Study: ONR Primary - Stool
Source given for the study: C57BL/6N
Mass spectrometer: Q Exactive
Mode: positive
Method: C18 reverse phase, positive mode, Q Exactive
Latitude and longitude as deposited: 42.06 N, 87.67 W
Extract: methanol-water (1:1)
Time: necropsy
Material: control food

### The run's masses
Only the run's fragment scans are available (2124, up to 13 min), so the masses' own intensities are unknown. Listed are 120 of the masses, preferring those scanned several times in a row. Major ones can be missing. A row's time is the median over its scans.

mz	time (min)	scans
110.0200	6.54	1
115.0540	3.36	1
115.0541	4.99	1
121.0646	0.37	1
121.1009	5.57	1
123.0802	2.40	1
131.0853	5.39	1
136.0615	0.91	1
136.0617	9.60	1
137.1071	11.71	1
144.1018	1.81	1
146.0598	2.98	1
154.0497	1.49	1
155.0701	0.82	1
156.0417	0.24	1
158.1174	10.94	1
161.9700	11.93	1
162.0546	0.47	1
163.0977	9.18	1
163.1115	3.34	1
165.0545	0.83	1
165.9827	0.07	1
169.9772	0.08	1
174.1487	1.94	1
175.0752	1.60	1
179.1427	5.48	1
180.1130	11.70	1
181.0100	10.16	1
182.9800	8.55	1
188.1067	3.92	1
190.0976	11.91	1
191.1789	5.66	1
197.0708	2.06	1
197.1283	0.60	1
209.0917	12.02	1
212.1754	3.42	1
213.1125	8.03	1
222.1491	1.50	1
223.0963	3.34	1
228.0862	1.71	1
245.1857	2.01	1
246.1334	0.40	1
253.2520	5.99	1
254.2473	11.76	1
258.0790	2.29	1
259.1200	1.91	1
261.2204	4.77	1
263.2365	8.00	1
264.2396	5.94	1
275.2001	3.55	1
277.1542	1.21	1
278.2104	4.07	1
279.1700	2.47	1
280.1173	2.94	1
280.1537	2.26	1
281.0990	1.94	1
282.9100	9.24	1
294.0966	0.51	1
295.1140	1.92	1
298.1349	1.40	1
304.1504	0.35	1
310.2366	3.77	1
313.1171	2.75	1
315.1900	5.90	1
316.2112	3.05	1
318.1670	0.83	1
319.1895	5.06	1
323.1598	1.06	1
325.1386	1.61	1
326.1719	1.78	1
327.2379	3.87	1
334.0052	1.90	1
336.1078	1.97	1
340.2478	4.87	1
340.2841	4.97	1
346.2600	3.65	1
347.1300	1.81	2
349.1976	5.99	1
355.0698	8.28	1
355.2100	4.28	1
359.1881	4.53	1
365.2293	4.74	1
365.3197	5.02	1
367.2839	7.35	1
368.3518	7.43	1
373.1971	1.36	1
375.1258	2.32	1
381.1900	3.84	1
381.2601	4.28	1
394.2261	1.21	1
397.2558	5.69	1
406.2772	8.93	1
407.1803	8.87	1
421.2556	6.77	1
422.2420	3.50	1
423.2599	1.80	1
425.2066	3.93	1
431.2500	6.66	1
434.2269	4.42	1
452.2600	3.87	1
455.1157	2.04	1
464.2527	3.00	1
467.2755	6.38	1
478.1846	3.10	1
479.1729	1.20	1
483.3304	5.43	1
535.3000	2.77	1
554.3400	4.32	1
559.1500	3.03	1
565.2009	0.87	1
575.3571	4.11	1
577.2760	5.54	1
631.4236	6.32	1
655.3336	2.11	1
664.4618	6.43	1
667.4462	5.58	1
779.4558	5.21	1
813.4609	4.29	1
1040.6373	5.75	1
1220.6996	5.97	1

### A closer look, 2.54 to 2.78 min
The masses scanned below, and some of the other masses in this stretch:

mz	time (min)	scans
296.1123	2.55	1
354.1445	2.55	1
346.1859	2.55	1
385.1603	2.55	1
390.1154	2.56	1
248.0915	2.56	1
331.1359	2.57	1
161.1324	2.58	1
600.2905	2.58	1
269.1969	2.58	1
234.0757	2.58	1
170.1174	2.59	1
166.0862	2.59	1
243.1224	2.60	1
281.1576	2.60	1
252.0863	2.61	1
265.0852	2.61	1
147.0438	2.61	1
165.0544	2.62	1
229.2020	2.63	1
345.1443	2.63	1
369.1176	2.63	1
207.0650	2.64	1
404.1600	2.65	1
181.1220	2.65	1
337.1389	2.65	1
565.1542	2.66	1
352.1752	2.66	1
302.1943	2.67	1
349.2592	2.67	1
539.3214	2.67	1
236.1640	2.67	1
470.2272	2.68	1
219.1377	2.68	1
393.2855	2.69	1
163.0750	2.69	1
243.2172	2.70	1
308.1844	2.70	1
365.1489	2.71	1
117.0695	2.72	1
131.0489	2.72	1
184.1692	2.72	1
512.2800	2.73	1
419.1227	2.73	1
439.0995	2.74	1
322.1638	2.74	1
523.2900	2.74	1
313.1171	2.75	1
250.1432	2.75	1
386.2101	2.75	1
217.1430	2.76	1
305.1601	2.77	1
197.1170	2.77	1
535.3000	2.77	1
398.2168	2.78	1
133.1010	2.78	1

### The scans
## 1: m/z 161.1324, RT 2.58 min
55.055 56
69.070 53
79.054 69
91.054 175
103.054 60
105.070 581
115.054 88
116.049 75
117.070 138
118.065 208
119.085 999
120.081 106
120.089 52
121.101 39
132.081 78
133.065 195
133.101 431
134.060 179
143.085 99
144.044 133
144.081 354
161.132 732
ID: Mass differences fit C2H4 to 133.101, C3H6 to 119.085, C4H8 to 105.070. Small ions: 133.101 C10H13+, 119.085 C9H11+, 117.070 C9H9+, 105.070 C8H9+, 103.054 C8H7+, 91.054 C7H7+, 79.054 C6H7+, 69.070 C5H9+, 55.055 C4H7+. Tentative formulas, best first: C12H17+, score 0.42.

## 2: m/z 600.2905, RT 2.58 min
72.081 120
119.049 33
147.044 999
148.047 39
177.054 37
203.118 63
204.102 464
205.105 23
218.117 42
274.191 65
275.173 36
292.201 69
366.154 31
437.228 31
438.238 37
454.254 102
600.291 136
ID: Likely formula C31H41N3O9 ([M+H]+, ion C31H42N3O9+). (p = 0.99). Class: Organooxygen compounds.
Peaks: 72.081: C4H10N+; 147.044: C9H7O2+; 203.118: C12H15N2O+; 204.102: C12H14NO2+; 218.117: C13H16NO2+; 274.191: C16H24N3O+; 292.201: C16H26N3O2+; 454.254: C22H36N3O7+ (loss of C9H6O2); 600.291: C31H42N3O9+ (precursor)

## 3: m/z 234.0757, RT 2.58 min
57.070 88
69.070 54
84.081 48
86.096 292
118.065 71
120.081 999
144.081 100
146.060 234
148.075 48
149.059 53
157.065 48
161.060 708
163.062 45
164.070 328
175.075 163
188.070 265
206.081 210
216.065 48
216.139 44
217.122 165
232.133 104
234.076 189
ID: Likely formula C12H11NO4 ([M+H]+, ion C12H12NO4+). (p = 0.82).
Peaks: 118.065: C8H8N+ (loss of C4H4O4); 120.081: C8H10N+ (loss of C4H2O4); 144.081: C10H10N+ (loss of C2H2O4); 146.060: C9H8NO+ (loss of C3H4O3); 148.075: C9H10NO+ (loss of C3H2O3); 149.059: C9H9O2+ (loss of C3H3NO2); 157.065: C11H9O+ (loss of CH3NO3); 161.060: C10H9O2+ (loss of C2H3NO2); 164.070: C9H10NO2+ (loss of C3H2O2); 175.075: C11H11O2+ (loss of CHNO2); 188.070: C11H10NO2+ (loss of CH2O2); 206.081: C11H12NO3+ (loss of CO); 216.065: C12H10NO3+ (loss of H2O); 234.076: C12H12NO4+ (precursor)

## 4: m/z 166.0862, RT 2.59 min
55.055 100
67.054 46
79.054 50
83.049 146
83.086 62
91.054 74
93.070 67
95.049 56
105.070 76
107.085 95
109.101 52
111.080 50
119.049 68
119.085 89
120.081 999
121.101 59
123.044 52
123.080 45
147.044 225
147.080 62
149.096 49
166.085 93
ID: Likely formula C9H11NO2 ([M+H]+, ion C9H12NO2+). (p = 1.00).
Possible structures for C9H11NO2 [M+H]+ (probability): Phenylalanine, NC(Cc1ccccc1)C(=O)O (0.48); 2-amino-2-cyclohepta-2,4,6-trien-1-ylacetic acid, NC(C(=O)O)C1C=CC=CC=C1 (0.07); 2,3,3a,7a-tetrahydro-1H-indole-2-carboxylic acid, O=C(O)C1CC2C=CC=CC2N1 (0.04); other (0.41)
Peaks: 55.055: C4H7+ (loss of C5H5NO2); 67.054: C5H7+ (loss of C4H5NO2); 79.054: C6H7+ (loss of C3H5NO2); 83.049: C5H7O+ (loss of C4H5NO); 83.086: C6H11+ (loss of C3HNO2); 91.054: C7H7+ (loss of C2H5NO2); 93.070: C7H9+ (loss of C2H3NO2); 95.049: C6H7O+ (loss of C3H5NO); 105.070: C8H9+ (loss of CH3NO2); 107.085: C8H11+ (loss of CHNO2); 111.080: C7H11O+ (loss of C2HNO); 119.049: C8H7O+ (loss of CH5NO); 120.081: C8H10N+ (loss of CH2O2); 123.044: C7H7O2+ (loss of C2H5N); 123.080: C8H11O+ (loss of HNCO); 166.085: C9H12NO2+ (precursor)

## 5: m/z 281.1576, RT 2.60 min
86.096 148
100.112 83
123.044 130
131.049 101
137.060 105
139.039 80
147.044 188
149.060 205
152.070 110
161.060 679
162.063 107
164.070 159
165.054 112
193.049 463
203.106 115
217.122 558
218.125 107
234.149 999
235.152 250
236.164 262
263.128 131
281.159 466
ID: Small ions: 137.060 C8H9O2+, 123.044 C7H7O2+, 100.112 C6H14N+, 86.096 C5H12N+.

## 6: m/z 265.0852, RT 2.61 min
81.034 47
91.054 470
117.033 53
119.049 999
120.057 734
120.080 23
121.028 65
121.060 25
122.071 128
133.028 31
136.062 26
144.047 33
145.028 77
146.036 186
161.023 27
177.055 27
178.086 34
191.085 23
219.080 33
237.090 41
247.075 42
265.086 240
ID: Ion formula C17H13O3+; adduct and structure open. (p = 0.98).
Peaks: 81.034: C5H5O+ (loss of C12H8O2); 91.054: C7H7+ (loss of C10H6O3); 117.033: C8H5O+ (loss of C9H8O2); 119.049: C8H7O+ (loss of C9H6O2); 120.057: C8H8O+•; 121.028: C7H5O2+ (loss of C10H8O); 145.028: C9H5O2+ (loss of C8H8O); 146.036: C9H6O2+•; 237.090: C16H13O2+ (loss of CO); 247.075: C17H11O2+ (loss of H2O); 265.086: C17H13O3+ (precursor)

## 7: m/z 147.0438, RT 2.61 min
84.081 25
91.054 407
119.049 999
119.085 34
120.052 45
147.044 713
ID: Ion formula C9H7O2+; adduct and structure open. May be an in-source fragment. (p = 1.00).
Peaks: 91.054: C7H7+ (loss of C2O2); 119.049: C8H7O+ (loss of CO); 147.044: C9H7O2+ (precursor)

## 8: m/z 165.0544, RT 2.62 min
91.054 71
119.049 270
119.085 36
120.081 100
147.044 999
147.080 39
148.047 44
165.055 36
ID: C9H9O3+ fits the precursor's mass; [M+H]+ of C9H8O3. Structure not assigned.
Peaks: 91.054: C7H7+ (loss of C2H2O3); 119.049: C8H7O+ (loss of CH2O2); 147.044: C9H7O2+ (loss of H2O); 165.055: C9H9O3+ (precursor)

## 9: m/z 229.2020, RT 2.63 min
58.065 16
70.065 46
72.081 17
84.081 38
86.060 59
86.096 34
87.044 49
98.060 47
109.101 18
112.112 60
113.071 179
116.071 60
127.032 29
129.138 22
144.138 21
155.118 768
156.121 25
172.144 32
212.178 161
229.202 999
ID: Likely formula C11H24N4O ([M+H]+, ion C11H25N4O+). (p = 0.90).
Possible structures for C11H24N4O [M+H]+ (probability): NCCCNCCCCN1CCCNC1=O (in silico) (0.15); N-(3-aminopropyl)-N'-(3-isocyanatopropyl)butane-1,4-diamine, NCCCNCCCCNCCCN=C=O (0.03); other (0.82)
Peaks: 70.065: C4H8N+ (loss of C7H17N3O); 84.081: C5H10N+ (loss of C6H15N3O); 86.060: C4H8NO+ (loss of C7H17N3); 86.096: C5H12N+ (loss of C6H13N3O); 98.060: C5H8NO+ (loss of C6H17N3); 112.112: C7H14N+ (loss of C4H11N3O); 113.071: C5H9N2O+ (loss of C6H16N2); 155.118: C8H15N2O+ (loss of C3H10N2); 172.144: C8H18N3O+ (loss of C3H7N); 229.202: C11H25N4O+ (precursor)

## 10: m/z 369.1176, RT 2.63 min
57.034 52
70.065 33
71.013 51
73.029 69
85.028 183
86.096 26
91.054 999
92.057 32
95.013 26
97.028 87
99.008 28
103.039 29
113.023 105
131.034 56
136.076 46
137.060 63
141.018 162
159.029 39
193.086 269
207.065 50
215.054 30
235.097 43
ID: Ion formula C17H21O9+; adduct and structure open. (p = 0.98). Class: Organooxygen compounds.
Peaks: 57.034: C3H5O+; 71.013: C3H3O2+; 73.029: C3H5O2+; 85.028: C4H5O2+; 91.054: C7H7+; 97.028: C5H5O2+; 113.023: C5H5O3+; 131.034: C5H7O4+; 137.060: C8H9O2+; 141.018: C6H5O4+; 193.086: C11H13O3+ (loss of C6H8O6); 207.065: C11H11O4+ (loss of C6H10O5); 235.097: C13H15O4+ (loss of C4H6O5)

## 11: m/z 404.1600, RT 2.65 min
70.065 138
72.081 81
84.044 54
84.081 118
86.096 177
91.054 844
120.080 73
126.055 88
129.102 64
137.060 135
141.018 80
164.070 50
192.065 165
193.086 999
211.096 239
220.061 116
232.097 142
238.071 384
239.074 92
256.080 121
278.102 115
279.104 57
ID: Small ions: 137.060 C8H9O2+, 129.102 C6H13N2O+, 126.055 C6H8NO2+, 120.080 C8H10N+, 91.054 C7H7+, 86.096 C5H12N+, 84.081 C5H10N+, 84.044 C4H6NO+, 72.081 C4H10N+, 70.065 C4H8N+.

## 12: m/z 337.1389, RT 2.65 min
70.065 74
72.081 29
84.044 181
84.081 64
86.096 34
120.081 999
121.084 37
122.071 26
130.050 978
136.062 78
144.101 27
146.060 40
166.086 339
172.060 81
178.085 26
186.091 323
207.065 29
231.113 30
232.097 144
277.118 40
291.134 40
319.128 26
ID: Likely formula C16H20N2O6 ([M+H]+, ion C16H21N2O6+). (p = 0.98). Class: Carboxylic acids and derivatives.
Possible structures for C16H20N2O6 [M+H]+ (probability): CC(=O)NC(CCC(=O)NC(Cc1ccccc1)C(=O)O)C(=O)O (in silico) (0.19); other (0.81)
Peaks: 70.065: C4H8N+; 84.044: C4H6NO+; 84.081: C5H10N+; 120.081: C8H10N+; 130.050: C5H8NO3+; 166.086: C9H12NO2+ (loss of C7H9NO4); 172.060: C7H10NO4+ (loss of C9H11NO2); 186.091: C12H12NO+ (loss of C4H9NO5); 232.097: C13H14NO3+ (loss of C3H7NO3); 277.118: C14H17N2O4+ (loss of C2H4O2); 291.134: C15H19N2O4+ (loss of CH2O2)

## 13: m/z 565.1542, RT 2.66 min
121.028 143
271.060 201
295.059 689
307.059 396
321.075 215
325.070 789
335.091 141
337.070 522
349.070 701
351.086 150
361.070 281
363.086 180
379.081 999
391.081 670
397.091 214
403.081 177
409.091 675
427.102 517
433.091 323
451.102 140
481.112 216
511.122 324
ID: Level 2: Isoschaftoside | C26H28O14 | [M+H]+ | O=c1cc(-c2ccc(O)cc2)oc2c(C3OC(CO)C(O)C(O)C3O)c(O)c(C3OCC(O)C(O)C3O)c(O)c12 Could also be Schaftoside (O=c1cc(-c2ccc(O)cc2)oc2c(C3OCC(O)C(O)C3O)c(O)c(C3OC(CO)C(O)C(O)C3O)c(O)c12). Compound class: Flavonoids.
Peaks: 271.060: C15H11O5+; 295.059: C17H11O5+; 307.059: C18H11O5+; 325.070: C18H13O6+; 337.070: C19H13O6+; 397.091: C21H17O8+ (loss of C5H12O6); 403.081: C23H15O7+; 427.102: C22H19O9+ (loss of C4H10O5); 433.091: C24H17O8+; 451.102: C24H19O9+; 481.112: C25H21O10+; 511.122: C26H23O11+ (loss of 3 H2O)

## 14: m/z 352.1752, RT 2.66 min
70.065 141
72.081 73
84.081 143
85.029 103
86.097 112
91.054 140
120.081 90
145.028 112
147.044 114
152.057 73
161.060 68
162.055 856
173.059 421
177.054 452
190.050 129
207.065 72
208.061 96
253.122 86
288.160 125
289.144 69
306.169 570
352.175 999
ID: Ion formula C18H26NO6+; adduct and structure open. (p = 0.93).
Peaks: 70.065: C4H8N+; 72.081: C4H10N+; 84.081: C5H10N+; 85.029: C4H5O2+; 86.097: C5H12N+; 91.054: C7H7+; 120.081: C8H10N+; 145.028: C9H5O2+; 147.044: C9H7O2+; 161.060: C10H9O2+ (loss of C8H17NO4); 162.055: C9H8NO2+ (loss of C9H18O4); 173.059: C11H9O2+ (loss of C7H17NO4); 177.054: C10H9O3+ (loss of C8H17NO3); 190.050: C10H8NO3+ (loss of C8H18O3); 207.065: C11H11O4+ (loss of C7H15NO2); 208.061: C10H10NO4+ (loss of C8H16O2); 253.122: C17H17O2+; 288.160: C17H22NO3+ (loss of CH2O2 + H2O); 289.144: C17H21O4+ (loss of CH5NO2); 306.169: C17H24NO4+ (loss of CH2O2); 352.175: C18H26NO6+ (precursor)

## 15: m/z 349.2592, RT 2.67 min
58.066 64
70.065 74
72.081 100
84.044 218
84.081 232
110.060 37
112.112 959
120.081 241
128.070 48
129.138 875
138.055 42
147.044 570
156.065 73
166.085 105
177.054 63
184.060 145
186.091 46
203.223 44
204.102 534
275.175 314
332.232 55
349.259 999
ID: Likely formula C19H32N4O2 ([M+H]+, ion C19H33N4O2+). (p = 0.97).
Possible structures for C19H32N4O2 [M+H]+ (probability): NCCCNCCCCNCCCNC(=O)C=Cc1ccc(O)cc1 (in silico) (0.19); NCCCNCCCCNCCCNC(=O)C=Cc1cccc(O)c1 (0.13); other (0.68)
Peaks: 58.066: C3H8N+; 70.065: C4H8N+; 72.081: C4H10N+; 84.044: C4H6NO+; 84.081: C5H10N+; 112.112: C7H14N+; 120.081: C8H10N+; 128.070: C6H10NO2+; 129.138: C7H17N2+; 138.055: C7H8NO2+; 147.044: C9H7O2+; 166.085: C9H12NO2+ (loss of C10H21N3); 186.091: C12H12NO+; 203.223: C10H27N4+ (loss of C9H6O2); 204.102: C12H14NO2+ (loss of C7H19N3); 275.175: C16H23N2O2+ (loss of C3H10N2); 332.232: C19H30N3O2+ (loss of NH3); 349.259: C19H33N4O2+ (precursor)

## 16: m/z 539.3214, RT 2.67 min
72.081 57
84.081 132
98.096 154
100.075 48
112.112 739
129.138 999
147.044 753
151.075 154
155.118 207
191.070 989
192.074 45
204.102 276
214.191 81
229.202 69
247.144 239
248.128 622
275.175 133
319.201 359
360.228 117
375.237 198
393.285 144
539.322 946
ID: Likely formula C30H42N4O5 ([M+H]+, ion C30H43N4O5+). (p = 0.98).
Possible structures for C30H42N4O5 [M+H]+ (probability): COc1ccc(C=CC(=O)N2CCCCNCCCNC(c3ccc(O)cc3)CC(=O)NCCC2)cc1OC (in silico) (0.13); other (0.87)
Peaks: 72.081: C4H10N+; 84.081: C5H10N+; 98.096: C6H12N+; 100.075: C5H10NO+; 112.112: C7H14N+; 129.138: C7H17N2+; 147.044: C9H7O2+; 151.075: C9H11O2+; 155.118: C8H15N2O+; 191.070: C11H11O3+; 204.102: C12H14NO2+; 214.191: C11H24N3O+; 229.202: C11H25N4O+; 247.144: C14H19N2O2+; 248.128: C14H18NO3+; 275.175: C16H23N2O2+; 319.201: C18H27N2O3+; 360.228: C20H30N3O3+ (loss of C10H13NO2); 375.237: C20H31N4O3+ (loss of C10H12O2); 393.285: C21H37N4O3+ (loss of C9H6O2); 539.322: C30H43N4O5+ (precursor)

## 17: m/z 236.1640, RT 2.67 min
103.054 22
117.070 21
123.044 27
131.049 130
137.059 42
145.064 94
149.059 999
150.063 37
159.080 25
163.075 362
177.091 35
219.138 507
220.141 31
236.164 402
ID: Ion formula C14H22NO2+; adduct and structure open. (p = 1.00). Class: Tetrahydroisoquinolines.
Peaks: 137.059: C8H9O2+ (loss of C6H13N); 149.059: C9H9O2+ (loss of C5H13N); 163.075: C10H11O2+ (loss of C4H11N); 219.138: C14H19O2+ (loss of NH3); 236.164: C14H22NO2+ (precursor)

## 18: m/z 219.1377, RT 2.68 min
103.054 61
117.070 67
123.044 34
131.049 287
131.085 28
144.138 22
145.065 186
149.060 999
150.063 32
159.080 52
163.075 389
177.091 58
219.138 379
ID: Ion formula C14H19O2+; adduct and structure open. (p = 0.99).
Peaks: 103.054: C8H7+ (loss of C6H12O2); 117.070: C9H9+ (loss of C5H10O2); 131.049: C9H7O+ (loss of C5H12O); 145.065: C10H9O+ (loss of C4H10O); 149.060: C9H9O2+ (loss of C5H10); 159.080: C11H11O+ (loss of C3H8O); 163.075: C10H11O2+ (loss of C4H8); 177.091: C11H13O2+ (loss of C3H6); 219.138: C14H19O2+ (precursor)

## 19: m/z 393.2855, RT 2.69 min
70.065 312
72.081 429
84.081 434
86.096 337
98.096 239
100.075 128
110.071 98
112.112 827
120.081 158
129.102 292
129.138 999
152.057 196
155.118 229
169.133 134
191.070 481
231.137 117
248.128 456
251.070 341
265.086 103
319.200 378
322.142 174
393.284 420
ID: Likely formula C21H36N4O3 ([M+H]+, ion C21H37N4O3+). (p = 0.90).
Possible structures for C21H36N4O3 [M+H]+ (probability): COc1ccc(C=CC(=O)NCCCNCCCCNCCCN)cc1OC (in silico) (0.15); other (0.85)
Peaks: 70.065: C4H8N+; 72.081: C4H10N+; 84.081: C5H10N+; 86.096: C5H12N+; 98.096: C6H12N+; 100.075: C5H10NO+; 110.071: C5H8N3+; 112.112: C7H14N+; 120.081: C8H10N+; 129.102: C6H13N2O+; 129.138: C7H17N2+; 155.118: C8H15N2O+; 169.133: C9H17N2O+; 191.070: C11H11O3+; 231.137: C15H19O2+ (loss of C6H18N4O); 248.128: C14H18NO3+ (loss of C7H19N3); 319.200: C18H27N2O3+ (loss of C3H10N2); 393.284: C21H37N4O3+ (precursor)

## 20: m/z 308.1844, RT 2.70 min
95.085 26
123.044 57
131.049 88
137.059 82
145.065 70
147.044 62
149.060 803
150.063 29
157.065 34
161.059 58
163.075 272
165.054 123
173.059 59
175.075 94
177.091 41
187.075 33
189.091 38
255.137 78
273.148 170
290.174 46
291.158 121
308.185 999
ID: Ion formula C17H26NO4+; adduct and structure open. (p = 0.99).
Peaks: 123.044: C7H7O2+ (loss of C10H19NO2); 131.049: C9H7O+ (loss of C8H19NO3); 137.059: C8H9O2+ (loss of C9H17NO2); 145.065: C10H9O+ (loss of C7H17NO3); 147.044: C9H7O2+ (loss of C8H19NO2); 149.060: C9H9O2+ (loss of C8H17NO2); 157.065: C11H9O+; 161.059: C10H9O2+ (loss of C7H17NO2); 163.075: C10H11O2+ (loss of C7H15NO2); 165.054: C9H9O3+ (loss of C8H17NO); 175.075: C11H11O2+ (loss of C6H15NO2); 177.091: C11H13O2+ (loss of C6H13NO2); 189.091: C12H13O2+ (loss of C5H13NO2); 255.137: C17H19O2+ (loss of 2 H2O + NH3); 273.148: C17H21O3+ (loss of H2O + NH3); 290.174: C17H24NO3+ (loss of H2O); 291.158: C17H23O4+ (loss of NH3); 308.185: C17H26NO4+ (precursor)

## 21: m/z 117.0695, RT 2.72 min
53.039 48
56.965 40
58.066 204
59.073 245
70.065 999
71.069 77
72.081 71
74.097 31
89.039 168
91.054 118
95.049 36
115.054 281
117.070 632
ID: Mass differences fit C2H4 to 89.039. Small ions: 115.054 C9H7+, 91.054 C7H7+, 89.039 C7H5+.

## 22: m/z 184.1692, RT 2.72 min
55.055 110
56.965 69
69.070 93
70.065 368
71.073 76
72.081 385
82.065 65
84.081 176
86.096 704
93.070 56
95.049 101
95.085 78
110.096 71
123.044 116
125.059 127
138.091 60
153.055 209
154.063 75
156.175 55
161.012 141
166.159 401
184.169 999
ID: Ion formula C11H22NO+; adduct and structure open. (p = 0.98).
Peaks: 55.055: C4H7+ (loss of C7H15NO); 69.070: C5H9+ (loss of C6H13NO); 70.065: C4H8N+ (loss of C7H14O); 72.081: C4H10N+ (loss of C7H12O); 82.065: C5H8N+ (loss of C6H14O); 84.081: C5H10N+ (loss of C6H12O); 86.096: C5H12N+ (loss of C6H10O); 93.070: C7H9+; 95.049: C6H7O+; 95.085: C7H11+ (loss of C4H11NO); 110.096: C7H12N+ (loss of C4H10O); 156.175: C10H22N+ (loss of CO); 166.159: C11H20N+ (loss of H2O); 184.169: C11H22NO+ (precursor)

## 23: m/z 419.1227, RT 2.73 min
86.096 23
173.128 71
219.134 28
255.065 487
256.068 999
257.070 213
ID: Small ions: 173.128 C8H17N2O2+. Tentative formulas, best first: C23H19N2O6+, score 0.58. Top candidate: [M+H]+ of C23H18N2O6.

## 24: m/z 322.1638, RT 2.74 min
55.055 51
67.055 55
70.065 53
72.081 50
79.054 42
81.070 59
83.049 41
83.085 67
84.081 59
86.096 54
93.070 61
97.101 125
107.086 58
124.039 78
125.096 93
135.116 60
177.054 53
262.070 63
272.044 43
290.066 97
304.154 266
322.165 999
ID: Ion formula C17H24NO5+; adduct and structure open. (p = 0.97).
Peaks: 55.055: C4H7+; 67.055: C5H7+; 70.065: C4H8N+; 72.081: C4H10N+; 79.054: C6H7+; 81.070: C6H9+; 83.049: C5H7O+; 83.085: C6H11+; 84.081: C5H10N+; 86.096: C5H12N+; 93.070: C7H9+; 97.101: C7H13+; 107.086: C8H11+; 124.039: C6H6NO2+ (loss of C11H18O3); 125.096: C8H13O+ (loss of C9H11NO4); 135.116: C10H15+ (loss of C7H9NO5); 177.054: C10H9O3+ (loss of C7H15NO2); 304.154: C17H22NO4+ (loss of H2O); 322.165: C17H24NO5+ (precursor)

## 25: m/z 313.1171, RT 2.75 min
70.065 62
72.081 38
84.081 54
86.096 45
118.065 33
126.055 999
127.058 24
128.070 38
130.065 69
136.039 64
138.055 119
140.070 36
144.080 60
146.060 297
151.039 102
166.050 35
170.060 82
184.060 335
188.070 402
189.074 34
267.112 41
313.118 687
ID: Likely formula C17H16N2O4 ([M+H]+, ion C17H17N2O4+). (p = 0.99).
Possible structures for C17H16N2O4 [M+H]+ (probability): Calipyridone C, Cc1cc(O)cc(=O)n1C(Cc1c[nH]c2ccccc12)C(=O)O (0.50); 2-(2,6-dihydroxyanilino)-3-(1H-indol-3-yl)propanoic acid, O=C(O)C(Cc1c[nH]c2ccccc12)Nc1c(O)cccc1O (0.03); other (0.47)
Peaks: 70.065: C4H8N+; 84.081: C5H10N+; 126.055: C6H8NO2+ (loss of C11H9NO2); 130.065: C9H8N+ (loss of C8H9NO4); 136.039: C7H6NO2+ (loss of C10H11NO2); 138.055: C7H8NO2+ (loss of C10H9NO2); 144.080: C10H10N+ (loss of C7H7NO4); 146.060: C9H8NO+ (loss of C8H9NO3); 151.039: C8H7O3+ (loss of C9H10N2O); 170.060: C11H8NO+ (loss of C6H9NO3); 184.060: C8H10NO4+ (loss of C9H7N); 188.070: C11H10NO2+ (loss of C6H7NO2); 267.112: C16H15N2O2+ (loss of CH2O2); 313.118: C17H17N2O4+ (precursor)

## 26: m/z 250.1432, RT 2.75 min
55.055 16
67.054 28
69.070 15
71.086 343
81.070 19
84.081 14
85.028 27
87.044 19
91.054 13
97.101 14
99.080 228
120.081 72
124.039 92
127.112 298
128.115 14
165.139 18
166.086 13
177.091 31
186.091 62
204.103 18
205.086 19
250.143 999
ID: Ion formula C14H20NO3+; adduct and structure open. (p = 0.96).
Peaks: 55.055: C4H7+ (loss of C10H13NO3); 67.054: C5H7+ (loss of C9H13NO3); 69.070: C5H9+ (loss of C9H11NO3); 71.086: C5H11+ (loss of C9H9NO3); 81.070: C6H9+ (loss of C8H11NO3); 84.081: C5H10N+ (loss of C9H10O3); 85.028: C4H5O2+ (loss of C10H15NO); 87.044: C4H7O2+ (loss of C10H13NO); 99.080: C6H11O+ (loss of C8H9NO2); 120.081: C8H10N+ (loss of C6H10O3); 124.039: C6H6NO2+ (loss of C8H14O); 127.112: C8H15O+ (loss of C6H5NO2); 177.091: C11H13O2+ (loss of C3H7NO); 186.091: C12H12NO+; 204.103: C12H14NO2+ (loss of C2H6O); 205.086: C12H13O3+ (loss of C2H7N); 250.143: C14H20NO3+ (precursor)

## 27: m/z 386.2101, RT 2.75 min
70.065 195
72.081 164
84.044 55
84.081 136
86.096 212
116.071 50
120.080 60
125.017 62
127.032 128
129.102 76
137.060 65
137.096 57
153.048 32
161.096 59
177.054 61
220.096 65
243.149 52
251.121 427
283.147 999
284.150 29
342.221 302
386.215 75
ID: Mass differences fit CO2 to 342.221. Tentative formulas, best first: C18H32N3O4S+, score 0.63. Top candidate: [M+H]+ of C18H31N3O4S. Assuming C18H32N3O4S+: fragments: 342.221 C17H32N3O2S+, 283.147 C14H23N2O2S+, 251.121 C13H19N2OS+, 243.149 C15H19N2O+, 220.096 C12H14NO3+, 177.054 C10H9O3+, 161.096 C11H13O+, 137.096 C9H13O+, 137.060 C8H9O2+, 129.102 C6H13N2O+, 127.032 C5H7N2S+, 125.017 C5H5N2S+, 120.080 C8H10N+, 116.071 C5H10NO2+, 86.096 C5H12N+, 84.081 C5H10N+, 84.044 C4H6NO+, 72.081 C4H10N+, 70.065 C4H8N+.

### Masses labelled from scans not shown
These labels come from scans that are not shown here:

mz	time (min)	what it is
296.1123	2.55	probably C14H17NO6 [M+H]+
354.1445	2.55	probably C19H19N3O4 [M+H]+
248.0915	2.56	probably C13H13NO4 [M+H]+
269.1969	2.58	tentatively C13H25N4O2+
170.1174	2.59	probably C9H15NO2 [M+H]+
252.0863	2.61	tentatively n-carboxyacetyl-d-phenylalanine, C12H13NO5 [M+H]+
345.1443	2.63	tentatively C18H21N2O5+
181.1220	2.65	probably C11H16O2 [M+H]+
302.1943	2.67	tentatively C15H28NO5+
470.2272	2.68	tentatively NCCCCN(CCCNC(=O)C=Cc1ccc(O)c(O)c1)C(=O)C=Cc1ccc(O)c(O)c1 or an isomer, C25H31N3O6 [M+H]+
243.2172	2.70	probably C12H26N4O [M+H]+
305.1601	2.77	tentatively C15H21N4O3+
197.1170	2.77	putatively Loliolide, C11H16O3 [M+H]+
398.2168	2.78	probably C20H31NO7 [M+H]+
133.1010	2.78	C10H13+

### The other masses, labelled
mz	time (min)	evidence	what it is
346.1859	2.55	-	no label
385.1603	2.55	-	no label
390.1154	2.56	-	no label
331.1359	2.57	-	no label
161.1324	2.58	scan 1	no label
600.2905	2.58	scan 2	probably C31H41N3O9 [M+H]+
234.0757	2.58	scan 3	probably C12H11NO4 [M+H]+
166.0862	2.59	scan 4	probably C9H11NO2 [M+H]+
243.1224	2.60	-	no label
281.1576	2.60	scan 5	no label
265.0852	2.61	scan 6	C17H13O3+
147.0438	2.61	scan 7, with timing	probably [M+H-H2O]+ of the molecule that gives 165.0544 (C9H8O3)
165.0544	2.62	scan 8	probably C9H8O3 [M+H]+
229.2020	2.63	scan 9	probably C11H24N4O [M+H]+
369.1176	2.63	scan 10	C17H21O9+
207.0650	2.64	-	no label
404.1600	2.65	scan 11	no label
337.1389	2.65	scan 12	probably C16H20N2O6 [M+H]+
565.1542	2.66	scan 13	putatively Isoschaftoside or an isomer, C26H28O14 [M+H]+
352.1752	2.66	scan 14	C18H26NO6+
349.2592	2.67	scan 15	probably C19H32N4O2 [M+H]+
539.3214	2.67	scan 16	probably C30H42N4O5 [M+H]+
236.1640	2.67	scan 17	C14H22NO2+
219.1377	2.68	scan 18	C14H19O2+
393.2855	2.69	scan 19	probably C21H36N4O3 [M+H]+
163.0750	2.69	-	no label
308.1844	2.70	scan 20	C17H26NO4+
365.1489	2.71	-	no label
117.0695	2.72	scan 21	no label
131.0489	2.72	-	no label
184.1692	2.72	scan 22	C11H22NO+
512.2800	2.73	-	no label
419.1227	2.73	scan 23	no label
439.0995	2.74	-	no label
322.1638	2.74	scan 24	C17H24NO5+
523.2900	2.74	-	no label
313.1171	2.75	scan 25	probably C17H16N2O4 [M+H]+
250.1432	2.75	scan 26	C14H20NO3+
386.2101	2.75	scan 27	no label
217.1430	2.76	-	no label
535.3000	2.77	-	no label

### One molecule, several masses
- At 2.62 min, 2 masses probably come from one molecule, C9H8O3: 165.0544 [M+H]+ and 147.0438 [M+H-H2O]+.